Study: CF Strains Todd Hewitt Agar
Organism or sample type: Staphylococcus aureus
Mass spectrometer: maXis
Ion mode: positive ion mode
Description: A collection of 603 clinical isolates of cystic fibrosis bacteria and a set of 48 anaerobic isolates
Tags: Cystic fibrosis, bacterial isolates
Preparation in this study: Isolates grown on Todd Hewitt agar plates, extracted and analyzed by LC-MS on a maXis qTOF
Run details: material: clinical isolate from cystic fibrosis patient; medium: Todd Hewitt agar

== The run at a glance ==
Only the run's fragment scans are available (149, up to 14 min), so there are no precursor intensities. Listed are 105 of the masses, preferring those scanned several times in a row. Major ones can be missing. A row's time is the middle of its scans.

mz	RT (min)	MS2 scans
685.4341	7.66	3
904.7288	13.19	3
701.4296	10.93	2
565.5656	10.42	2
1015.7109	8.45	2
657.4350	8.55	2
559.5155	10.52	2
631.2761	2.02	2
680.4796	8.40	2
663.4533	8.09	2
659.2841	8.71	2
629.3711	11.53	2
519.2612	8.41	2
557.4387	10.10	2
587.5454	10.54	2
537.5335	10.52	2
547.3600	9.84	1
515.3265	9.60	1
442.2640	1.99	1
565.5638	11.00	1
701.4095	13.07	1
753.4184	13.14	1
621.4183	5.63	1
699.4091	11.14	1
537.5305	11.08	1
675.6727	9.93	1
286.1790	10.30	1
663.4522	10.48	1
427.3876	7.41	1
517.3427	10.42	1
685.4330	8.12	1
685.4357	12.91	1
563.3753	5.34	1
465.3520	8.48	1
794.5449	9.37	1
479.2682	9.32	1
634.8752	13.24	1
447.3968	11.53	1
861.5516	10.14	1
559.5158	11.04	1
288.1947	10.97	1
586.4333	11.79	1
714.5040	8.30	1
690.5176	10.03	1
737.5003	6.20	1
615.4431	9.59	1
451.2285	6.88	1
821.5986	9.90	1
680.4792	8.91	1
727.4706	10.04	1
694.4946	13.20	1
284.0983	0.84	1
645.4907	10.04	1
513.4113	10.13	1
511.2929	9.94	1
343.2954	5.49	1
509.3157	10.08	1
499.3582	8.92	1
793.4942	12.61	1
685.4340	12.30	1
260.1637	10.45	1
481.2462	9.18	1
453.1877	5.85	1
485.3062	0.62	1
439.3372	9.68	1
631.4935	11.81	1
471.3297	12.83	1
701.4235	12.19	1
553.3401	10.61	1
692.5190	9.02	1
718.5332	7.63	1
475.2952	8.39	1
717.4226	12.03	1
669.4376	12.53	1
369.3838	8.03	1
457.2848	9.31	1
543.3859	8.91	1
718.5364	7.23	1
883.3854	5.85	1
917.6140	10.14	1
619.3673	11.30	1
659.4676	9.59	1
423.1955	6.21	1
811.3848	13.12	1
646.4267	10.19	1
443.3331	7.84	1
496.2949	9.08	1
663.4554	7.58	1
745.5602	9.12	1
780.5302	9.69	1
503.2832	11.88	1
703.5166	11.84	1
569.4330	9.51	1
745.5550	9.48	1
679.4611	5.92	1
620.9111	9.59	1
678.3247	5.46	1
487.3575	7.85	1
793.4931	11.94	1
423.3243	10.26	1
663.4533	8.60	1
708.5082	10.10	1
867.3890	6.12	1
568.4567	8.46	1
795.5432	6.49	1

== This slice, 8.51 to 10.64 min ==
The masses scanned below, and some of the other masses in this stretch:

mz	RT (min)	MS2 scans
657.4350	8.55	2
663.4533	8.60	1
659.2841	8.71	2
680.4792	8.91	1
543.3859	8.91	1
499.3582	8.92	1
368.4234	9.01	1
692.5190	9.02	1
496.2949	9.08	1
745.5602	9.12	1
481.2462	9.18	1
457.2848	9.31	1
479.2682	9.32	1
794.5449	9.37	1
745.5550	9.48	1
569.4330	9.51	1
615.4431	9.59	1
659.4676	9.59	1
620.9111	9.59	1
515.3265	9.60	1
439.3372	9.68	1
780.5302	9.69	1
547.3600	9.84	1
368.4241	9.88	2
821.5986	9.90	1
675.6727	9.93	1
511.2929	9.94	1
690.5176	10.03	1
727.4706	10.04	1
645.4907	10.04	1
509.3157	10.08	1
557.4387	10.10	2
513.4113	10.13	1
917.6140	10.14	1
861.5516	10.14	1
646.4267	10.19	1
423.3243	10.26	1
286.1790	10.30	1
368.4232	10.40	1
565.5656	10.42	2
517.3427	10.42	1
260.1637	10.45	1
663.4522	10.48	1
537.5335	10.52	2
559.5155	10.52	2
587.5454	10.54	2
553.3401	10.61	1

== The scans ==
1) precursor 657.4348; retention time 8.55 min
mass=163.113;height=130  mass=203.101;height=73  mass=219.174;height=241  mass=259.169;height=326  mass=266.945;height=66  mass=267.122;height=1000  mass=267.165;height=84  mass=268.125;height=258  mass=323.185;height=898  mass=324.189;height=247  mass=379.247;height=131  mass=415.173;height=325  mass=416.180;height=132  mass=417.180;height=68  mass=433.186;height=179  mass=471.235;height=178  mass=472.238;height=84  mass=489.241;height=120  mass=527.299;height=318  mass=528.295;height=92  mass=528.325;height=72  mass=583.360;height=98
[M+H]+ of C39H60O8; best candidate, uncertain: CC(C)(C)c1cc(CCC(=O)OCC(CO)(CO)COC(=O)CCc2cc(C(C)(C)C)c(O)c(C(C)(C)C)c2)cc(C(C)(C)C)c1O. (p = 0.62). Class: Benzene and substituted derivatives.
Ranked candidates for C39H60O8 [M+H]+:
CC(C)(C)c1cc(CCC(=O)OCC(CO)(CO)COC(=O)CCc2cc(C(C)(C)C)c(O)c(C(C)(C)C)c2)cc(C(C)(C)C)c1O (0.62)
CC(C)(C)c1cc(CCC(=O)OCC(C)(COC(=O)CCc2cc(C(C)(C)C)c(O)c(C(C)(C)C)c2)C(O)O)cc(C(C)(C)C)c1O (0.07)
none of these (0.31)
Peaks:
219.174: C15H23O+
259.169: C17H23O2+
267.122: C14H19O5+
323.185: C18H27O5+
379.247: C22H35O5+
415.173: C23H27O7+
433.186: C23H29O8+
471.235: C27H35O7+
527.299: C31H43O7+
583.360: C35H51O7+

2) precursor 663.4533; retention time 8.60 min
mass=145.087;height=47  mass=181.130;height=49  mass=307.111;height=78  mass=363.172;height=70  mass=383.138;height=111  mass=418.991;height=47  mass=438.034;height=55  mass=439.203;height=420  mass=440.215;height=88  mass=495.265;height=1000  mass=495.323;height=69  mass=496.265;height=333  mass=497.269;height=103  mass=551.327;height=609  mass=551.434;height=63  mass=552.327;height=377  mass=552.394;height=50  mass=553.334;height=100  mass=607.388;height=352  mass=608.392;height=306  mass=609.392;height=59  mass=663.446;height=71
[M+H]+ of C42H63O4P; best candidate, uncertain: Tris(2,4-di-tert-butylphenyl)phosphate, CC(C)(C)c1ccc(OP(=O)(Oc2ccc(C(C)(C)C)cc2C(C)(C)C)Oc2ccc(C(C)(C)C)cc2C(C)(C)C)c(C(C)(C)C)c1. (p = 0.57).
Ranked candidates for C42H63O4P [M+H]+:
Tris(2,4-di-tert-butylphenyl)phosphate, CC(C)(C)c1ccc(OP(=O)(Oc2ccc(C(C)(C)C)cc2C(C)(C)C)Oc2ccc(C(C)(C)C)cc2C(C)(C)C)c(C(C)(C)C)c1 (0.57)
none of these (0.43)
Peaks:
307.111: C23H15O+
383.138: C22H24O4P+
439.203: C26H32O4P+
495.265: C30H40O4P+
551.327: C34H48O4P+
607.388: C38H56O4P+
663.446: C42H64O4P+ (precursor)

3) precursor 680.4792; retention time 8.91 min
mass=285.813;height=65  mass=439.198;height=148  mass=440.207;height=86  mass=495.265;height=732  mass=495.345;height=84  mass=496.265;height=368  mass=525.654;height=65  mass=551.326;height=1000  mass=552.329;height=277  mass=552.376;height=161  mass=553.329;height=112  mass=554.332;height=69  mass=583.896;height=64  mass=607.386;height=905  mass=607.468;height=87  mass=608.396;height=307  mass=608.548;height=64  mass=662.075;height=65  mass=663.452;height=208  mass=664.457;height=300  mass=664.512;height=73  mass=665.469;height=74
Likely Tris(2,4-di-tert-butylphenyl)phosphate, CC(C)(C)c1ccc(OP(=O)(Oc2ccc(C(C)(C)C)cc2C(C)(C)C)Oc2ccc(C(C)(C)C)cc2C(C)(C)C)c(C(C)(C)C)c1 or a close isomer (C42H63O4P, [M+NH4]+). (p = 0.83).
Ranked candidates for C42H63O4P [M+NH4]+:
Tris(2,4-di-tert-butylphenyl)phosphate, CC(C)(C)c1ccc(OP(=O)(Oc2ccc(C(C)(C)C)cc2C(C)(C)C)Oc2ccc(C(C)(C)C)cc2C(C)(C)C)c(C(C)(C)C)c1 (0.41)
none of these (0.59)
Peaks:
439.198: C26H32O4P+
495.265: C30H40O4P+
551.326: C34H48O4P+
607.386: C38H56O4P+
663.452: C42H64O4P+

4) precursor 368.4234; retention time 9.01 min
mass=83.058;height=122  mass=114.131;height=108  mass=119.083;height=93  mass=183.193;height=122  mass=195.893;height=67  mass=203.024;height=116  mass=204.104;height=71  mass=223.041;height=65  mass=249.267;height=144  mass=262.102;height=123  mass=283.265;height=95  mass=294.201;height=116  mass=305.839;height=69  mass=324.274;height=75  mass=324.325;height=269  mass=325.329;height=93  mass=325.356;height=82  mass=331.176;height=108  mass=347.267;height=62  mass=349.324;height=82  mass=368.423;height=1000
Best ion formula, uncertain: C25H54N+. A better scan would help confirm this. Much of the strong signal is not assigned to this ion.

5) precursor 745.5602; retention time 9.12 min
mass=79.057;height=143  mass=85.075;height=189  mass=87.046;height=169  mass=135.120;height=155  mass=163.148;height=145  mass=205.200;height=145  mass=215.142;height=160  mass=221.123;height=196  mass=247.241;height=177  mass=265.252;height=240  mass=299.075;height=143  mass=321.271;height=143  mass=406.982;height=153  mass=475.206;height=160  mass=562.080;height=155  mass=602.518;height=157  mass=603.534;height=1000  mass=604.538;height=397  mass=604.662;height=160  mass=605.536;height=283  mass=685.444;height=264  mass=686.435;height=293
Fragments with one fitting formula: 163.148 C12H19+, 85.075 C4H9N2+. No formula scored well. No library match.

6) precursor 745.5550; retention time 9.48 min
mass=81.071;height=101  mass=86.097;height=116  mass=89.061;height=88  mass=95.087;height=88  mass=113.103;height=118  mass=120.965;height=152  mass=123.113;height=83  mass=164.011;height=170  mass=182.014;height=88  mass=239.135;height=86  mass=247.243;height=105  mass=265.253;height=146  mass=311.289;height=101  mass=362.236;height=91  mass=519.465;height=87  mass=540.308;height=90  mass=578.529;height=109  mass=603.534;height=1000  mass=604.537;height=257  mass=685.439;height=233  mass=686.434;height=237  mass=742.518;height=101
Fragments with one fitting formula: 89.061 C4H9O2+, 86.097 C5H12N+, 81.071 C6H9+. No formula scored well. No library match.

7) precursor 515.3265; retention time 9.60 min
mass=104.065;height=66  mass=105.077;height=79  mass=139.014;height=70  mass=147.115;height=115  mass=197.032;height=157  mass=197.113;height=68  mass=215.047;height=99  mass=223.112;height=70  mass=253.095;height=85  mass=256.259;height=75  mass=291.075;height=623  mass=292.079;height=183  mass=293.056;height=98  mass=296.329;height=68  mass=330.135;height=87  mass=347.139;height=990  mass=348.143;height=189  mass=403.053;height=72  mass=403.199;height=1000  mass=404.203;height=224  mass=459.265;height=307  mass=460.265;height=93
Ion C31H48O4P+, likely [M+H]+ of C31H47O4P; structure open. (p = 0.85).
Ranked candidates for C31H47O4P [M+H]+:
CC(=O)CP(=O)(Oc1ccc(C(C)(C)C)cc1C(C)(C)C)Oc1ccc(C(C)(C)C)cc1C(C)(C)C (in silico) (0.06)
CC(C)(C)c1cc2c(c(C(C)(C)C)c1)OP(=O)(O)Oc1c(cc(C(C)(C)C)cc1C(C)(C)C)CCC2 (0.06)
none of these (0.88)
Peaks:
139.014: C3H8O4P+
147.115: C11H15+
223.112: C16H15O+
291.075: C15H16O4P+
347.139: C19H24O4P+
403.199: C23H32O4P+
459.265: C27H40O4P+

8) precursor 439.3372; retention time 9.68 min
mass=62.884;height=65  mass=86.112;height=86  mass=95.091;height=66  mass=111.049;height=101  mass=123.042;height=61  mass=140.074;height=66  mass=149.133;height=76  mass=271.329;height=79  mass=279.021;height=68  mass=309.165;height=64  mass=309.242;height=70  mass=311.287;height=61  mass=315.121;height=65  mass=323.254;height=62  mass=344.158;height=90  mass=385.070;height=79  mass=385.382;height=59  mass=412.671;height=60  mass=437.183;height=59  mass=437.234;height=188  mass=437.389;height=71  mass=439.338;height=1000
Best ion formula, uncertain: C24H48NaO5+. This ion alone may not settle the call.

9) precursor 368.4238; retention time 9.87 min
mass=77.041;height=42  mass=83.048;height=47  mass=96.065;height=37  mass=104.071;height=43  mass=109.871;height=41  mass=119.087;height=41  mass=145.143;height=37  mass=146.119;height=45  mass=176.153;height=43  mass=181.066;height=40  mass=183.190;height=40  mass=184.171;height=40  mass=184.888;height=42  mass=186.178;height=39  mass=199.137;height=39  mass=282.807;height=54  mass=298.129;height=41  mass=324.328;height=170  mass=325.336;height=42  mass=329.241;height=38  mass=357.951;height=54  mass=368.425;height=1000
Best ion formula, uncertain: C25H54N+. A better scan would help confirm this.

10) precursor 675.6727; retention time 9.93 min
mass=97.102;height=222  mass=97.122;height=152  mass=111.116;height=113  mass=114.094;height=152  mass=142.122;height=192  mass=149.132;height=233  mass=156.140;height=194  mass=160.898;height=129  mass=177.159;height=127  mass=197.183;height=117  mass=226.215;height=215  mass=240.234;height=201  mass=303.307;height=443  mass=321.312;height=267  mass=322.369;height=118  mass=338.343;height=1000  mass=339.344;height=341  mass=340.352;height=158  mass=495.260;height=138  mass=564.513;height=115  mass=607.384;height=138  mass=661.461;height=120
The ion at 338.343 would be the monomer if this is a proton-bound dimer. Fragments with one fitting formula: 149.132 C11H17+, 111.116 C8H15+, 97.102 C7H13+. No formula scored well. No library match.

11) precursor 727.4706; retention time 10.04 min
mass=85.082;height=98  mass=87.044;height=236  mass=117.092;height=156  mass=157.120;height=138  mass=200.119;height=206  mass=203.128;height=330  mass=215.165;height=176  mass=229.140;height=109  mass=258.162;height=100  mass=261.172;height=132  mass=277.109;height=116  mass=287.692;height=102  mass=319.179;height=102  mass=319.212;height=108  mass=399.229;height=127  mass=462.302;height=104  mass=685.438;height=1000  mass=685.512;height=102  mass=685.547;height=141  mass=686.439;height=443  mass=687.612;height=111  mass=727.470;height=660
Fragments with one fitting formula: 117.092 C6H13O2+, 87.044 C4H7O2+. No formula scored well. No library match.

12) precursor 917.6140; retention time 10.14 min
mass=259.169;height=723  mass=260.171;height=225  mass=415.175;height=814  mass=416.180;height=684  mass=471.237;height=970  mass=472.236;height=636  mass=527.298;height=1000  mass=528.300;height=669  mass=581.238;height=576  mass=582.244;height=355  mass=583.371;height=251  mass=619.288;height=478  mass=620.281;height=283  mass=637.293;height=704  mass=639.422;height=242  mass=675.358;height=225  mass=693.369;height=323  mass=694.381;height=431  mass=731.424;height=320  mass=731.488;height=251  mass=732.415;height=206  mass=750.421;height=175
[M+H]+ of C56H84O10; best candidate, uncertain: CC(C)(C)c1cc(CCC(=O)OCC(CO)(COC(=O)CCc2cc(C(C)(C)C)c(O)c(C(C)(C)C)c2)COC(=O)CCc2cc(C(C)(C)C)c(O)c(C(C)(C)C)c2)cc(C(C)(C)C)c1O. A better scan would help confirm this. (p = 0.68).
Ranked candidates for C56H84O10 [M+H]+:
CC(C)(C)c1cc(CCC(=O)OCC(CO)(COC(=O)CCc2cc(C(C)(C)C)c(O)c(C(C)(C)C)c2)COC(=O)CCc2cc(C(C)(C)C)c(O)c(C(C)(C)C)c2)cc(C(C)(C)C)c1O (0.68)
none of these (0.32)
Peaks:
259.169: C17H23O2+
415.175: C23H27O7+
471.237: C27H35O7+
527.298: C31H43O7+
581.238: C32H37O10+
619.288: C36H43O9+
637.293: C36H45O10+
639.422: C39H59O7+
731.488: C46H67O7+

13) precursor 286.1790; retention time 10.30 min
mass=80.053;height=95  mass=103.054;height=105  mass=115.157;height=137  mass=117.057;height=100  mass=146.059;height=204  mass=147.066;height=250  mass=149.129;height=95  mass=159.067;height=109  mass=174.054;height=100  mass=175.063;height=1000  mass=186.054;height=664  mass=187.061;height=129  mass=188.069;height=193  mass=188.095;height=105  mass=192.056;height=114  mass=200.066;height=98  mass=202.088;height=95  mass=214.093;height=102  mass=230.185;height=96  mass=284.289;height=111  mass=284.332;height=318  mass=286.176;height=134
Ion C18H24NO2+, likely [M+H]+ of C18H23NO2; structure open. (p = 0.84).
Ranked candidates for C18H23NO2 [M+H]+:
1-hydroxy-2-(non-1-en-1-yl)quinolin-4-one, CCCCCCCC=Cc1cc(=O)c2ccccc2n1O (0.29)
none of these (0.71)
Peaks:
103.054: C8H7+
146.059: C9H8NO+
174.054: C10H8NO2+
186.054: C11H8NO2+
188.069: C11H10NO2+
286.176: C18H24NO2+ (precursor)

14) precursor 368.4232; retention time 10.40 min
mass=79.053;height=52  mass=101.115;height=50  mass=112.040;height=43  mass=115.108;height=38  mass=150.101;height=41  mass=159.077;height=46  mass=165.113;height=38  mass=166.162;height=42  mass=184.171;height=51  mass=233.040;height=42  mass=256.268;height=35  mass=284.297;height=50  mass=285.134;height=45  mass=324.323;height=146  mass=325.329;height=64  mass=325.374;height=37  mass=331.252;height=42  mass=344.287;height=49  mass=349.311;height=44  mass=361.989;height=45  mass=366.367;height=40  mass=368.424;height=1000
Best ion formula, uncertain: C25H54N+. A better scan would help confirm this.

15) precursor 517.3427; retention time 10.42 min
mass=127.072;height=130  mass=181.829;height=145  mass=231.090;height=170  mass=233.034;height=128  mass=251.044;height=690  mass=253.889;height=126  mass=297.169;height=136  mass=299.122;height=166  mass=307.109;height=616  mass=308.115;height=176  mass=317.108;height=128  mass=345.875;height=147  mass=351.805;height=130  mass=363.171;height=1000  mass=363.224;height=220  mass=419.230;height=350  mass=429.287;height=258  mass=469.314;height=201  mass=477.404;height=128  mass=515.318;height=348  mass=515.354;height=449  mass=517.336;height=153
Ion formula C31H50O4P+; adduct and structure open. A better scan would help confirm this.

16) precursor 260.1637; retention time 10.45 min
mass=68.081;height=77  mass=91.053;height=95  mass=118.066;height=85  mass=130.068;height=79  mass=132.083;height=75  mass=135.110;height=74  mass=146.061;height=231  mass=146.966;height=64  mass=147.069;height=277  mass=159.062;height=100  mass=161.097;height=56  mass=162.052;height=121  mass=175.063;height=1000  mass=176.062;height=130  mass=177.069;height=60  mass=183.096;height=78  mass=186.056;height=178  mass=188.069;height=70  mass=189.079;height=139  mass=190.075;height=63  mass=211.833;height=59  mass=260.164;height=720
Ion C16H22NO2+, likely [M+H]+ of C16H21NO2; structure open. A better scan would help confirm this. (p = 0.77).
Ranked candidates for C16H21NO2 [M+H]+:
2-heptyl-3-hydroxy-4(1H)-Quinolone, CCCCCCCc1nc2ccccc2c(O)c1O (0.18)
none of these (0.82)
Peaks:
118.066: C8H8N+
146.061: C9H8NO+
188.069: C11H10NO2+
260.164: C16H22NO2+ (precursor)

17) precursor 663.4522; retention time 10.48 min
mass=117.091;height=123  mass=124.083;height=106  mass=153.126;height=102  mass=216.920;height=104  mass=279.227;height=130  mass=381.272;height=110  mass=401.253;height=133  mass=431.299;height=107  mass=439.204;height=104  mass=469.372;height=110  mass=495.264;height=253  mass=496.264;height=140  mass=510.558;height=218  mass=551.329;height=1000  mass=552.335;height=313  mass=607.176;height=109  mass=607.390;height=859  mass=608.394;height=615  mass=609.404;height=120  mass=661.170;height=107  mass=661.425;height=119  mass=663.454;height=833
Ion C42H64O4P+, likely [M+H]+ of C42H63O4P; structure open. (p = 0.83).
Ranked candidates for C42H63O4P [M+H]+:
Tris(2,4-di-tert-butylphenyl)phosphate, CC(C)(C)c1ccc(OP(=O)(Oc2ccc(C(C)(C)C)cc2C(C)(C)C)Oc2ccc(C(C)(C)C)cc2C(C)(C)C)c(C(C)(C)C)c1 (0.43)
tris(2,6-ditert-butylphenyl) phosphate, CC(C)(C)c1cccc(C(C)(C)C)c1OP(=O)(Oc1c(C(C)(C)C)cccc1C(C)(C)C)Oc1c(C(C)(C)C)cccc1C(C)(C)C (0.07)
none of these (0.50)
Peaks:
153.126: C10H17O+
439.204: C26H32O4P+
495.264: C30H40O4P+
551.329: C34H48O4P+
607.390: C38H56O4P+
609.404: C38H58O4P+
663.454: C42H64O4P+ (precursor)

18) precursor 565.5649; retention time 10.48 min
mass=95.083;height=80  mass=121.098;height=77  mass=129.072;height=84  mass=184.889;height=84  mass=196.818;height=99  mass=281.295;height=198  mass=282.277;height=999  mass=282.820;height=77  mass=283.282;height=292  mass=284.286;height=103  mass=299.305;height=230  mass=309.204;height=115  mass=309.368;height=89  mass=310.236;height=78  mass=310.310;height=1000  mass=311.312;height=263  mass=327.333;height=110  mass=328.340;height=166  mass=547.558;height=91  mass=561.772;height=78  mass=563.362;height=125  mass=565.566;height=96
Best ion formula, uncertain: C36H73N2O2+. (p = 0.74).
Ranked candidates for C36H72N2O2 [M+H]+:
N-[2-(hexadecanoylamino)ethyl]octadecanamide, CCCCCCCCCCCCCCCCCC(=O)NCCNC(=O)CCCCCCCCCCCCCCC (0.20)
N-[4-(hexadecanoylamino)butyl]hexadecanamide, CCCCCCCCCCCCCCCC(=O)NCCCCNC(=O)CCCCCCCCCCCCCCC (0.07)
none of these (0.73)
Peaks:
121.098: C4H13N2O2+
281.295: C18H37N2+
282.277: C18H36NO+
299.305: C18H39N2O+
310.310: C20H40NO+
547.558: C36H71N2O+
565.566: C36H73N2O2+ (precursor)

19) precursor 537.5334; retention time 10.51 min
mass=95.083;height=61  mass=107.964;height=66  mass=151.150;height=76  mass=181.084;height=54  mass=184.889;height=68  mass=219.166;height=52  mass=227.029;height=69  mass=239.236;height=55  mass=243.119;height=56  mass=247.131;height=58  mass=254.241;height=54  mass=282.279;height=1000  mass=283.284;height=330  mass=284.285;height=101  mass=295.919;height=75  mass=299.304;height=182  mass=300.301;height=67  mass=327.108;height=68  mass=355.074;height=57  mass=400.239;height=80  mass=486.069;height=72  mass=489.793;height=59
Best ion formula, uncertain: C34H69N2O2+. (p = 0.60).
Ranked candidates for C34H68N2O2 [M+H]+:
N-[2-(hexadecanoylamino)ethyl]hexadecanamide, CCCCCCCCCCCCCCCC(=O)NCCNC(=O)CCCCCCCCCCCCCCC (0.20)
2-hexyl-N-[2-(2-hexyldecanoylamino)ethyl]decanamide, CCCCCCCCC(CCCCCC)C(=O)NCCNC(=O)C(CCCCCC)CCCCCCCC (0.04)
none of these (0.76)
Peaks:
239.236: C16H31O+
282.279: C18H36NO+
299.304: C18H39N2O+

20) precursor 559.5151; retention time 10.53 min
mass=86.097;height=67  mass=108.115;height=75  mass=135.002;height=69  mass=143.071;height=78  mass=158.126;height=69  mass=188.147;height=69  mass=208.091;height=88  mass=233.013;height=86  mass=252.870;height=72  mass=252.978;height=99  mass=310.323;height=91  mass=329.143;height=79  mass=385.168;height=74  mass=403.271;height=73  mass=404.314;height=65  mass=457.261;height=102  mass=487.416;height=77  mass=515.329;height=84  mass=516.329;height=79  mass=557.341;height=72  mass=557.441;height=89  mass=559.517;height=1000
Best ion formula, uncertain: C34H68N2NaO2+. This ion alone may not settle the call.

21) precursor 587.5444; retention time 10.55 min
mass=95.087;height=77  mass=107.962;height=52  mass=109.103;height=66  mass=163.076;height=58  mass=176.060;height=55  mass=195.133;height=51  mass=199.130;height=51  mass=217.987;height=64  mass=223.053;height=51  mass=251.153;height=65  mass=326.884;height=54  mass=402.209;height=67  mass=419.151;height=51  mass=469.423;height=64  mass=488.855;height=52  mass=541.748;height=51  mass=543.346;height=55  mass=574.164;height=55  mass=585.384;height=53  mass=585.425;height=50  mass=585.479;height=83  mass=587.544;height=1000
Best ion formula, uncertain: C36H72N2NaO2+. This ion alone may not settle the call.

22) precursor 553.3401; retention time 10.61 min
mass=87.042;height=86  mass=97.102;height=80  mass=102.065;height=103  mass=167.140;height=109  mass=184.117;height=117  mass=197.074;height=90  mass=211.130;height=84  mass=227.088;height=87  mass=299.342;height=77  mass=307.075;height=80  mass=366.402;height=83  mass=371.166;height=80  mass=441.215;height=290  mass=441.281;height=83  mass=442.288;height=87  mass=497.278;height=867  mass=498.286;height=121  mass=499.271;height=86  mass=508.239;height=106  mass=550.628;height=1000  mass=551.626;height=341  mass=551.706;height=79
Losses from the precursor: C4H8 to 497.278. Fragments with one fitting formula: 97.102 C7H13+, 87.042 C4H7O2+. No formula scored well. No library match.

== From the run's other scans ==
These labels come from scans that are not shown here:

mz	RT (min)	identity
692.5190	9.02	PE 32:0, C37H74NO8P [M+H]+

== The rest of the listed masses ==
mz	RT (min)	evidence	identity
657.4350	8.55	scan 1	tentatively CC(C)(C)c1cc(CCC(=O)OCC(CO)(CO)COC(=O)CCc2cc(C(C)(C)C)c(O)c(C(C)(C)C)c2)cc(C(C)(C)C)c1O, C39H60O8 [M+H]+, usually a lab contaminant
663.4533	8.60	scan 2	tentatively Tris(2,4-di-tert-butylphenyl)phosphate, C42H63O4P [M+H]+, usually a lab contaminant
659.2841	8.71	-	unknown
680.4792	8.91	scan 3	likely Tris(2,4-di-tert-butylphenyl)phosphate or an isomer, C42H63O4P [M+NH4]+, usually a lab contaminant
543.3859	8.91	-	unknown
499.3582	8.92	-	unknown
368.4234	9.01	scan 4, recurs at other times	tentatively C25H54N+ (the spectrum may be mixed) (perhaps background, or a peak's tail)
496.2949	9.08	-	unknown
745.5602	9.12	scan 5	unknown
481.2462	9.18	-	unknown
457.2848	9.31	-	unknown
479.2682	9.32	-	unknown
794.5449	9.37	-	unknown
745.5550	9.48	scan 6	unknown
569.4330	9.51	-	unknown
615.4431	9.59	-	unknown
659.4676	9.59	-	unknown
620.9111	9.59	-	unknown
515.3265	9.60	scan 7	probably C31H47O4P [M+H]+
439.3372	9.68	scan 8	tentatively C24H48NaO5+
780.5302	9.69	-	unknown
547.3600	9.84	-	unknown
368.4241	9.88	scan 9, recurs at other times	tentatively C25H54N+ (perhaps background, or a peak's tail)
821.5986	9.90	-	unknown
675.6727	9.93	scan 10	unknown
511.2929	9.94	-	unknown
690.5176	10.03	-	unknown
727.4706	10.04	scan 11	unknown
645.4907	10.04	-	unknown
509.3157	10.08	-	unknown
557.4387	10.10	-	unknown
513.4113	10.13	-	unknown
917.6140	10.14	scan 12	tentatively CC(C)(C)c1cc(CCC(=O)OCC(CO)(COC(=O)CCc2cc(C(C)(C)C)c(O)c(C(C)(C)C)c2)COC(=O)CCc2cc(C(C)(C)C)c(O)c(C(C)(C)C)c2)cc(C(C)(C)C)c1O, C56H84O10 [M+H]+, usually a lab contaminant
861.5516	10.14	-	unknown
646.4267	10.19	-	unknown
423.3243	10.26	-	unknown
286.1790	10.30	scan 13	probably C18H23NO2 [M+H]+
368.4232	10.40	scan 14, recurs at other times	tentatively C25H54N+ (perhaps background, or a peak's tail)
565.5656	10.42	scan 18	tentatively C36H73N2O2+
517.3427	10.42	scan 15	probably C31H50O4P+
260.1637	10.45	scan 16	probably C16H21NO2 [M+H]+
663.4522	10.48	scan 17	probably C42H63O4P [M+H]+
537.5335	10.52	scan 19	tentatively C34H69N2O2+
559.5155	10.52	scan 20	tentatively C34H68N2NaO2+
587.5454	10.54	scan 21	tentatively C36H72N2NaO2+
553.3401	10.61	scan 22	unknown